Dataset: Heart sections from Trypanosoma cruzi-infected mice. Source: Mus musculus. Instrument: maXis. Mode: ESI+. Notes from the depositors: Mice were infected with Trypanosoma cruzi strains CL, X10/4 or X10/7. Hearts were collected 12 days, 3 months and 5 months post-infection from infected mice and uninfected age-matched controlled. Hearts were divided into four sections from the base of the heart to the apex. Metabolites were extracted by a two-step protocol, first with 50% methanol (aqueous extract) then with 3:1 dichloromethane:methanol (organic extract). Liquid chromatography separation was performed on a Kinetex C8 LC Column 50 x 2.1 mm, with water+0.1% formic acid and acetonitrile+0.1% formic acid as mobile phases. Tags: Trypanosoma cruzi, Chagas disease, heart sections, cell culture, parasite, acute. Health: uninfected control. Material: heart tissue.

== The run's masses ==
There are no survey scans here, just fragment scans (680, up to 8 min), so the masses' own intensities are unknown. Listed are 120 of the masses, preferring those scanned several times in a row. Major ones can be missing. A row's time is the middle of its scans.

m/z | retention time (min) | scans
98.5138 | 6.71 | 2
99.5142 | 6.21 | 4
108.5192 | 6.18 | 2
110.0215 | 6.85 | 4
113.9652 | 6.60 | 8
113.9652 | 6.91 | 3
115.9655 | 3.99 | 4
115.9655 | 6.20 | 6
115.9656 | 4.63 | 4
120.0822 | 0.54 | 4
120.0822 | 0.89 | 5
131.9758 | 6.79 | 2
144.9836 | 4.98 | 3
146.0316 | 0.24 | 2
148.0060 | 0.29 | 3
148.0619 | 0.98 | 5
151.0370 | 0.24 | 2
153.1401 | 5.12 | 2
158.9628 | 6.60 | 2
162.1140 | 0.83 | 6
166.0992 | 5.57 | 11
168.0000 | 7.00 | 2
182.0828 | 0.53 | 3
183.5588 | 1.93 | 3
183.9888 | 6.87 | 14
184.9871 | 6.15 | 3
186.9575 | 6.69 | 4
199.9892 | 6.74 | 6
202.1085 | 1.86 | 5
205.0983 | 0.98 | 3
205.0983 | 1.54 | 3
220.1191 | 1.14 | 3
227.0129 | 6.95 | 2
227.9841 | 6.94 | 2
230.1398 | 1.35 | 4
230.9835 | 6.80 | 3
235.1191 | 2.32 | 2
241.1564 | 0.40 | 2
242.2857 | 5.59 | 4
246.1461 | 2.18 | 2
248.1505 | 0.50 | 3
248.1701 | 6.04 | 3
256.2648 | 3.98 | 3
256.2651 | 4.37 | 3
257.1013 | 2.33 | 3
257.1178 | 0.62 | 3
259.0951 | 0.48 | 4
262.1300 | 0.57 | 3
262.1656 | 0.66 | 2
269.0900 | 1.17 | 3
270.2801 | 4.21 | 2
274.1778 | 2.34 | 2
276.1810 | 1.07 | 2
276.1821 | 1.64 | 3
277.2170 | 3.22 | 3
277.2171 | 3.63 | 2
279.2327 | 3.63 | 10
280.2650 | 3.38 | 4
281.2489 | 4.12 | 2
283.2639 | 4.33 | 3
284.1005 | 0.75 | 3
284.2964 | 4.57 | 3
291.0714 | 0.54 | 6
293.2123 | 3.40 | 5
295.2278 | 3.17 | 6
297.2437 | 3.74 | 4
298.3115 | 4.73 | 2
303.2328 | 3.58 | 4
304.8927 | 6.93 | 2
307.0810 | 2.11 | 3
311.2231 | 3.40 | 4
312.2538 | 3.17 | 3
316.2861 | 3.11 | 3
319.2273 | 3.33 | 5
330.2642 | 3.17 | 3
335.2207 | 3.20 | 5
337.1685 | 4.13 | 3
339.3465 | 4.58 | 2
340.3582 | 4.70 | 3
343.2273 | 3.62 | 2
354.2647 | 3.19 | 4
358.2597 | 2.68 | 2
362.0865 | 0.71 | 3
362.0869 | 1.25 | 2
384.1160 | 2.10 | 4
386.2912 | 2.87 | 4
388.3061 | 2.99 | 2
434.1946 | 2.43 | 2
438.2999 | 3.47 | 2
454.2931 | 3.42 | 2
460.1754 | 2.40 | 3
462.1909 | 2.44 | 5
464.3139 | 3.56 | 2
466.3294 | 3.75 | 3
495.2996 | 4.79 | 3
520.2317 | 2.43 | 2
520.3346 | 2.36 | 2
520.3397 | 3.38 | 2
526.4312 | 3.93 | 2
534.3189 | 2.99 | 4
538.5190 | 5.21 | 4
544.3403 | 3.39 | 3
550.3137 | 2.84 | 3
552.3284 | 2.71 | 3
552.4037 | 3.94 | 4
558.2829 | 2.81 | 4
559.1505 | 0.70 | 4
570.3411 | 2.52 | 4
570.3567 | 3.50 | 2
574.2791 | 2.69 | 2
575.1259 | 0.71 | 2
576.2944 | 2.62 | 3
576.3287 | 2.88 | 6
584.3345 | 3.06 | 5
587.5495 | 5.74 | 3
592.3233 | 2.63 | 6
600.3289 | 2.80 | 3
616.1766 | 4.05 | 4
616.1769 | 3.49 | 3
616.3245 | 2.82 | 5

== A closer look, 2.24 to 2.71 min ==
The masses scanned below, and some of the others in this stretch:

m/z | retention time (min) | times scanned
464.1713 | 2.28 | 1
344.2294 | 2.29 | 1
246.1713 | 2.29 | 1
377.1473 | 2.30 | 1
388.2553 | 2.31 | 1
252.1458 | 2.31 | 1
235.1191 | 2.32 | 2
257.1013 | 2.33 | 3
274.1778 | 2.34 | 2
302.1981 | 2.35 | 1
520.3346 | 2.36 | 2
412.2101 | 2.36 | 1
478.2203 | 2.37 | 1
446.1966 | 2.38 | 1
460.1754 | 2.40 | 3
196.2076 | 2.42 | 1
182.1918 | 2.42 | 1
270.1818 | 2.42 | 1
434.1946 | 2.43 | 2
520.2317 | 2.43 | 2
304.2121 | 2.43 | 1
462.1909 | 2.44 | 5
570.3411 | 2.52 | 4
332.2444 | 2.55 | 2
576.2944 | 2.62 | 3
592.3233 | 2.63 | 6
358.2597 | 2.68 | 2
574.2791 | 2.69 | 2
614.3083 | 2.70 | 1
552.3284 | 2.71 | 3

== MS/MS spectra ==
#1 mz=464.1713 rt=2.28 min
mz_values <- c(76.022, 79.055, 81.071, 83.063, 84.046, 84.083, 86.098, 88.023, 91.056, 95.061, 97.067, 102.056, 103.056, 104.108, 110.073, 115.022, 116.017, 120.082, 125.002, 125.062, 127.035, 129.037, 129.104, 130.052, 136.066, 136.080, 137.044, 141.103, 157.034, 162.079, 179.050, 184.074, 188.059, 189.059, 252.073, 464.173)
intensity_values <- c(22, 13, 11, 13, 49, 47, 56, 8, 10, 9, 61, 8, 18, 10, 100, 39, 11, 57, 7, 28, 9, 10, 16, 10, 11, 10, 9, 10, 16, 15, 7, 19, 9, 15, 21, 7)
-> Best ion formula, uncertain: C18H30N3O9S+.
Annotated peaks:
464.173 C18H30N3O9S+ precursor
189.059 C8H13O3S+
188.059 C7H10NO5+
162.079 C6H12NO4+
157.034 C7H9O2S+
141.103 C7H13N2O+
136.080 C5H14NOS+
130.052 C5H8NO3+
129.104 C6H13N2O+
129.037 C6H9OS+
125.062 C7H9O2+
120.082 C8H10N+
116.017 C4H6NOS+
115.022 C5H7OS+
110.073 C5H8N3+
104.108 C5H14NO+
103.056 C8H7+
102.056 C4H8NO2+
97.067 C6H9O+
95.061 C5H7N2+
91.056 C7H7+
88.023 C3H6NS+
86.098 C5H12N+
84.083 C5H10N+
84.046 C4H6NO+
81.071 C6H9+
79.055 C6H7+
76.022 C2H6NS+

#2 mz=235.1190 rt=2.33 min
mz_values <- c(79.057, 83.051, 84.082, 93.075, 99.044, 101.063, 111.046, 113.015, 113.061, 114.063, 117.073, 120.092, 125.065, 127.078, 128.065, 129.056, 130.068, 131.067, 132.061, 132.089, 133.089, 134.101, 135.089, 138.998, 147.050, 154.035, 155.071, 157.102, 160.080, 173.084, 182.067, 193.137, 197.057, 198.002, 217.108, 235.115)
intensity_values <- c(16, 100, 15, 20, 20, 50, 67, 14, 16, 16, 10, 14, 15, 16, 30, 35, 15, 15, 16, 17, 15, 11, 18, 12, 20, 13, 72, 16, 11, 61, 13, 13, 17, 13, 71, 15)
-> Neutral losses: H2O to 217.108. By mass alone: 127.078 C7H11O2+, 84.082 C5H10N+, 79.057 C6H7+. Commonly read as 84.082 (lysine or pipecolate immonium), though other structures fit. Formula candidates: C11H15N4O2+ 0.34. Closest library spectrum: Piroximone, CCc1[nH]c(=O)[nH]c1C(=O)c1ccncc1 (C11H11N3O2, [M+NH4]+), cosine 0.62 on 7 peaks; too weak to name it.

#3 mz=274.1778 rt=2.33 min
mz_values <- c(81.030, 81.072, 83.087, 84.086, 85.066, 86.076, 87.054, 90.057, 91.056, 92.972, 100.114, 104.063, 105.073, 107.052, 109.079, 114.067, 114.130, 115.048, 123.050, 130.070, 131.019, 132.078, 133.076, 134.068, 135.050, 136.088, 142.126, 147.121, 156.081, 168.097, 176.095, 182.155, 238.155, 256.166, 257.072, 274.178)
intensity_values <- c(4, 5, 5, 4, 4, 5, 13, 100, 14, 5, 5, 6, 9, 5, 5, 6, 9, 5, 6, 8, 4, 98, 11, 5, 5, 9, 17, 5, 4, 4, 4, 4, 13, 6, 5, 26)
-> Best ion formula, uncertain: C12H24N3O4+.
Annotated peaks:
274.178 C12H24N3O4+ precursor
256.166 C12H22N3O3+ (loss of H2O)
238.155 C12H20N3O2+ (loss of 2 H2O)
182.155 C11H20NO+ (loss of CH4N2O3)
176.095 C7H14NO4+ (loss of C5H10N2)
168.097 C4H14N3O4+
156.081 C11H10N+
136.088 C7H10N3+
133.076 C8H9N2+
132.078 C4H10N3O2+
114.130 C7H16N+
114.067 C4H8N3O+
100.114 C6H14N+
91.056 C7H7+
90.057 C3H8NO2+
83.087 C6H11+

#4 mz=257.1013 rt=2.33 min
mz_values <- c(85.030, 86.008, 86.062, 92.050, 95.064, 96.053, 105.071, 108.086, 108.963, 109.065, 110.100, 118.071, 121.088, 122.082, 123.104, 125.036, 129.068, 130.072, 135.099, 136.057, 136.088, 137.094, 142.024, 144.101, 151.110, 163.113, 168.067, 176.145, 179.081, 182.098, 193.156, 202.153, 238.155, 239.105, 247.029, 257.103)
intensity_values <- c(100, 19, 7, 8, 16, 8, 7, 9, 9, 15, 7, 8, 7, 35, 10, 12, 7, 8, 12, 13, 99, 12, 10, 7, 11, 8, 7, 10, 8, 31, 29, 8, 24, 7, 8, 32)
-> Best ion formula, uncertain: C10H18NaO6+. This ion alone may not settle the call.
Annotated peaks:
257.103 C10H18NaO6+ precursor
151.110 C8H16NaO+
121.088 C5H13O3+
105.071 C8H9+
85.030 C4H5O2+

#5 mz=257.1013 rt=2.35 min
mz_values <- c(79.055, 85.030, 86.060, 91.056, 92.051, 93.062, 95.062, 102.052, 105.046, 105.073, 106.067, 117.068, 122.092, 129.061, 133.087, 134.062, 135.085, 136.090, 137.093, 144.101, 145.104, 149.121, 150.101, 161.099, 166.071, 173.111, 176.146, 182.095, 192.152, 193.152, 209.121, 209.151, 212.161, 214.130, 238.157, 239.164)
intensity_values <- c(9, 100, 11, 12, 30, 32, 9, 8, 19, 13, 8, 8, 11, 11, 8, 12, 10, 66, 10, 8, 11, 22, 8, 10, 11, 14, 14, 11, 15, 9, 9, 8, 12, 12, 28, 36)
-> Best ion formula, uncertain: C10H18NaO6+. This ion alone may not settle the call. Much of the strong signal is not assigned to this ion.

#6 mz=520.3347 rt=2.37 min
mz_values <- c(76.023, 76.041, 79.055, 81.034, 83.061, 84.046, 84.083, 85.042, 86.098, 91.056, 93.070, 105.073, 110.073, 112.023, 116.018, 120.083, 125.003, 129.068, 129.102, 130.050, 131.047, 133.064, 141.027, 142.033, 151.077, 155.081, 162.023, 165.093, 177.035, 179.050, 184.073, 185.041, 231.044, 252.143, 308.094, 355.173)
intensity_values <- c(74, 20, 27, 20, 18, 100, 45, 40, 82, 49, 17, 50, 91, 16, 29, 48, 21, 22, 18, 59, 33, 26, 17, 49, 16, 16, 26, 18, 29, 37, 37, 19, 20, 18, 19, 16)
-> By mass alone: 86.098 C5H12N+, 85.042 C3H5N2O+, 84.083 C5H10N+, 84.046 C4H6NO+, 76.041 C2H6NO2+. Commonly read as 84.083 (lysine or pipecolate immonium), 84.046 (glutamate or glutamine fragment), though other structures fit.

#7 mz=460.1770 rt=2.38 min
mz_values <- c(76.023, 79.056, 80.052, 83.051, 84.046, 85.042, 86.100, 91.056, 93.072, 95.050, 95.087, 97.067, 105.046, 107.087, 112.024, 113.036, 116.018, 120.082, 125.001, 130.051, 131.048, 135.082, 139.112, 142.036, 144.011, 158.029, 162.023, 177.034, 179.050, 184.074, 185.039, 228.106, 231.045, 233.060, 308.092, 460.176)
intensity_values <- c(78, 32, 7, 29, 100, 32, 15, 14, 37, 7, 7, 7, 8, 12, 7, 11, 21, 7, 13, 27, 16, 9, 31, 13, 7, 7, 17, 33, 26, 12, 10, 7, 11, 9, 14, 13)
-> Best ion formula, uncertain: C19H30N3O8S+.
Structure candidates for C19H29N3O8S [M+H]+, most likely first:
CCC=CC=CC(CC(=O)O)SCC(NC(=O)CCC(N)C(=O)O)C(=O)NCC(=O)O (in silico): 0.10
none of these: 0.90
Annotated peaks:
460.176 C19H30N3O8S+ precursor
162.023 C5H8NO3S+
144.011 C5H6NO2S+
142.036 C2H8NO6+
139.112 C9H15O+
135.082 C9H11O+
130.051 C5H8NO3+
120.082 C8H10N+
116.018 C4H6NOS+
113.036 C4H5N2O2+
107.087 C8H11+
105.046 C6H5N2+
97.067 C6H9O+
95.087 C7H11+
95.050 C6H7O+
93.072 C7H9+
91.056 C7H7+
85.042 C3H5N2O+
84.046 C4H6NO+
83.051 C5H7O+
80.052 C5H6N+
79.056 C6H7+
76.023 C2H6NS+

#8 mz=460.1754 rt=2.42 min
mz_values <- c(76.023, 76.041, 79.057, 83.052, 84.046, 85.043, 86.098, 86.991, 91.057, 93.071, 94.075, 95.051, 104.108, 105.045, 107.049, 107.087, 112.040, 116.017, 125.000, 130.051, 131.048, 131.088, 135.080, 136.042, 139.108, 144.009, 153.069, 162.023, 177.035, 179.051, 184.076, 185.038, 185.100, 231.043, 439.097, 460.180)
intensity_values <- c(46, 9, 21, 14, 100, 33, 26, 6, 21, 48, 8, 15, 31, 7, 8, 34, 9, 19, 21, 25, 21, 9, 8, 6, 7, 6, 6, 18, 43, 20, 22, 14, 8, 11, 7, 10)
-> Best ion formula, uncertain: C19H30N3O8S+.
Structure candidates for C19H29N3O8S [M+H]+, most likely first:
CCC=CC=CC(CC(=O)O)SCC(NC(=O)CCC(N)C(=O)O)C(=O)NCC(=O)O (in silico): 0.10
none of these: 0.90
Annotated peaks:
460.180 C19H30N3O8S+ precursor
185.100 C10H17OS+
162.023 C5H8NO3S+
153.069 C4H13N2O2S+
136.042 C4H10NO2S+
130.051 C5H8NO3+
125.000 C4HN2O3+
116.017 C4H6NOS+
112.040 C5H6NO2+
107.087 C8H11+
105.045 C6H5N2+
104.108 C5H14NO+
95.051 C6H7O+
93.071 C7H9+
86.991 C3H3OS+
86.098 C5H12N+
84.046 C4H6NO+
79.057 C6H7+
76.041 C2H6NO2+
76.023 C2H6NS+

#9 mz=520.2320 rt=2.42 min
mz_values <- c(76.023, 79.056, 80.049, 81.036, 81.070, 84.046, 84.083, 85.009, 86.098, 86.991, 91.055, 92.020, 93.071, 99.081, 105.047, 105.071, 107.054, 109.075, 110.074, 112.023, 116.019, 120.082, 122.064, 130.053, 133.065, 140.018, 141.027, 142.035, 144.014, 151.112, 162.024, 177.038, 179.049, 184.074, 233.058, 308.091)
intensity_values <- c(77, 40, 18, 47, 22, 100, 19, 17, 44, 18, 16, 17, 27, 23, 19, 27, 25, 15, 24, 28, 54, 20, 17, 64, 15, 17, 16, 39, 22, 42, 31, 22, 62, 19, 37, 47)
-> Best ion formula, uncertain: C22H38N3O9S+. This ion alone may not settle the call.
Annotated peaks:
308.091 C10H18N3O6S+
233.058 C11H9N2O4+
177.038 C10H9OS+
162.024 C5H8NO3S+
151.112 C10H15O+
140.018 C6H6NOS+
133.065 C9H9O+
122.064 C4H12NOS+
120.082 C8H10N+
112.023 C5H6NS+
109.075 C6H9N2+
107.054 C4H11OS+
105.071 C8H9+
99.081 C6H11O+
93.071 C7H9+
91.055 C7H7+
86.991 C3H3OS+
86.098 C5H12N+
84.083 C5H10N+
84.046 C4H6NO+
81.070 C6H9+
81.036 C5H5O+
80.049 C5H6N+
79.056 C6H7+
76.023 C2H6NS+

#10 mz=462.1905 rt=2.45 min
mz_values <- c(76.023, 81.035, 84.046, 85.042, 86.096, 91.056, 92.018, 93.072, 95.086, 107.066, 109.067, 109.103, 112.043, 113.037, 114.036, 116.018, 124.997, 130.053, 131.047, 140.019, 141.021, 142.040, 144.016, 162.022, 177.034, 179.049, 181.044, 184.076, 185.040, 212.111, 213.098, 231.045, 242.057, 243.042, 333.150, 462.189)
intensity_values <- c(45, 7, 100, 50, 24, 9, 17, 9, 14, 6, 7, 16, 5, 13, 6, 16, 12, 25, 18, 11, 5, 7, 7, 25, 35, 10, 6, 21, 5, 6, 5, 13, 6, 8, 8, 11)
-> Ion C19H32N3O8S+, likely [M+H]+ of C19H31N3O8S; structure open.
Annotated peaks:
462.189 C19H32N3O8S+ precursor
333.150 C14H25N2O5S+
243.042 C12H7N2O4+
242.057 C12H8N3O3+
181.044 C8H9N2OS+
131.047 C4H7N2O3+
116.018 C4H6NOS+
113.037 C4H5N2O2+
109.103 C8H13+
109.067 C7H9O+
107.066 C3H11N2S+
95.086 C7H11+
93.072 C7H9+
92.018 C2H6NOS+
91.056 C7H7+
86.096 C5H12N+
85.042 C3H5N2O+
84.046 C4H6NO+
81.035 C5H5O+
76.023 C2H6NS+

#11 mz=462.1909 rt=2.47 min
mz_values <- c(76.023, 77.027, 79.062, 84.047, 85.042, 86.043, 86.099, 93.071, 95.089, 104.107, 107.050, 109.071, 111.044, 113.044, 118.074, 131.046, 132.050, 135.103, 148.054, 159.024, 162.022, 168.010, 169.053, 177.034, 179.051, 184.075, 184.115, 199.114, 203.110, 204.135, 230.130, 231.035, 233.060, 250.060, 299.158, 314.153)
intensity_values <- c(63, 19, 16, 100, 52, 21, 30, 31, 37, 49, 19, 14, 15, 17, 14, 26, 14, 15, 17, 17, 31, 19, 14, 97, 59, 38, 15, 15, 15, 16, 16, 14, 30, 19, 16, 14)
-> By mass alone: 104.107 C5H14NO+, 84.047 C4H6NO+. Commonly read as 104.107 (choline), 84.047 (glutamate or glutamine fragment), though other structures fit.

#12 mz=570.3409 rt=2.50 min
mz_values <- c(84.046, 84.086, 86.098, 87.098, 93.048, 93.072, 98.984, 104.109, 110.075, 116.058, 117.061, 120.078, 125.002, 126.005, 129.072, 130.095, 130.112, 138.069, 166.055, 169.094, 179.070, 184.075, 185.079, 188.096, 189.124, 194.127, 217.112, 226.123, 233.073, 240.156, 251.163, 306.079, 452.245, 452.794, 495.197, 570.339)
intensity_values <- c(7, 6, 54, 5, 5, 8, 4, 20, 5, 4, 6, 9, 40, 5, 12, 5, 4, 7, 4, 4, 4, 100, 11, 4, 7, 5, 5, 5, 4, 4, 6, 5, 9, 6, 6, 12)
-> By mass alone: 104.109 C5H14NO+, 93.072 C7H9+, 86.098 C5H12N+, 84.046 C4H6NO+. Commonly read as 104.109 (choline), though other structures fit. Formula candidates: C31H49NNaO7+ 0.09.

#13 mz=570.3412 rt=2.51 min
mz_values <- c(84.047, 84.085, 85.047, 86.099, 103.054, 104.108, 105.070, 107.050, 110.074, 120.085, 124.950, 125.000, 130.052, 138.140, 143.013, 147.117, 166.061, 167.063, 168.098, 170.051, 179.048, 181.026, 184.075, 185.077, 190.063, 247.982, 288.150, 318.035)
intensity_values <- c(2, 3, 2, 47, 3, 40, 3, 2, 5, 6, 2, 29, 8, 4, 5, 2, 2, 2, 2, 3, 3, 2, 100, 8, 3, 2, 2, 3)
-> By mass alone: 104.108 C5H14NO+, 86.099 C5H12N+. Commonly read as 104.108 (choline), though other structures fit.

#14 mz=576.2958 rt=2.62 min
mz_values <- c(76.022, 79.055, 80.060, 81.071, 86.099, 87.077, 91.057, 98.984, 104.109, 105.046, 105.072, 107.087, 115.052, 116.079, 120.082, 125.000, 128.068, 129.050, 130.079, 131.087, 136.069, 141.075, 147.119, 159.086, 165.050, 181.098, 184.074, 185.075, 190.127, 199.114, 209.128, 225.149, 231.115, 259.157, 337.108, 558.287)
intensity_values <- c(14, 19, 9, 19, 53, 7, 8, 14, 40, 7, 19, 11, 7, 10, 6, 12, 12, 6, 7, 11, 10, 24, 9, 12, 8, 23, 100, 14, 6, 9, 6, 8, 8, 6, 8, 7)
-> By mass alone: 104.109 C5H14NO+, 86.099 C5H12N+. Commonly read as 104.109 (choline), though other structures fit. Formula candidates: C26H46N3O9S+ 0.17.

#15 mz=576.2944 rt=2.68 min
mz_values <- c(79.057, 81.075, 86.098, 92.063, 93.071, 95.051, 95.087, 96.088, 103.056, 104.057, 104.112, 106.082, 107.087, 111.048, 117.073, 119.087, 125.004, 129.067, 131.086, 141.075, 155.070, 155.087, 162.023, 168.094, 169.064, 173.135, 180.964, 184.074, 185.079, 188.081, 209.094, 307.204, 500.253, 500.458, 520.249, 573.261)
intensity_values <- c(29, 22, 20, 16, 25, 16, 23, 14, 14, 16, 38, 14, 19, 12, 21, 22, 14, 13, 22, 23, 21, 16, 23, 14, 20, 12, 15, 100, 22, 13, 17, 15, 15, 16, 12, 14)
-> By mass alone: 107.087 C8H11+, 103.056 C8H7+, 95.087 C7H11+, 93.071 C7H9+, 86.098 C5H12N+.

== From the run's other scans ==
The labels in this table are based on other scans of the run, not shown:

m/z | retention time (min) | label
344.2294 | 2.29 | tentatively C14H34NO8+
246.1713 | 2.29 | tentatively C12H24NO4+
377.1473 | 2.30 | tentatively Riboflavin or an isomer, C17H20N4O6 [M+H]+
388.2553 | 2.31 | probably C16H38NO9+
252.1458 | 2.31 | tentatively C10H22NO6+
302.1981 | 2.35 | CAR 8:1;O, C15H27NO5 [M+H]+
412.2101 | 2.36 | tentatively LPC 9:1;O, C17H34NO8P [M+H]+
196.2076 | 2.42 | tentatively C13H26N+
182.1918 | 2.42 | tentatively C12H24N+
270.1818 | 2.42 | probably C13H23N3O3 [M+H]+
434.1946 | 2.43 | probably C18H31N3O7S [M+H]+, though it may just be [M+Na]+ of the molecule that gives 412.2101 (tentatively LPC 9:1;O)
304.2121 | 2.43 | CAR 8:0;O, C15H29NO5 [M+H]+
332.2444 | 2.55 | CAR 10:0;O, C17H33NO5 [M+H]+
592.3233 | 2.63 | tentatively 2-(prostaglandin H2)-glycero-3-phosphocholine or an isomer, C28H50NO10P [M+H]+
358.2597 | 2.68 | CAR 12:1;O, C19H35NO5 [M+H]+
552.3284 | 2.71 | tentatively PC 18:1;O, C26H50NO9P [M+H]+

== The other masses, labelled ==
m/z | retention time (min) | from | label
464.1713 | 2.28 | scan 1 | tentatively C18H30N3O9S+
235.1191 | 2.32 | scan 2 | no label
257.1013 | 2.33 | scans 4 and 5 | tentatively C10H18NaO6+
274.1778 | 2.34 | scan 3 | tentatively C12H24N3O4+
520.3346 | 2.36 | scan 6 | no label
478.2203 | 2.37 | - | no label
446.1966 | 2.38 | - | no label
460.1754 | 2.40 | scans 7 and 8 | tentatively C19H30N3O8S+
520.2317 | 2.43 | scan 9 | tentatively C22H38N3O9S+
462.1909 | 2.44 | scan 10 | probably C19H31N3O8S [M+H]+
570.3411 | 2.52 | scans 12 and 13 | no label
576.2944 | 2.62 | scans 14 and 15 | no label
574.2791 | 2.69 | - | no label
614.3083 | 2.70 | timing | probably [M+Na]+ of the molecule that gives 592.3233 (C28H50NO10P)

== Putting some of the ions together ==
- At 2.63 min, 2 masses probably come from one molecule, tentatively 2-(prostaglandin H2)-glycero-3-phosphocholine or an isomer (C28H50NO10P): 592.3233 [M+H]+ and 614.3083 [M+Na]+.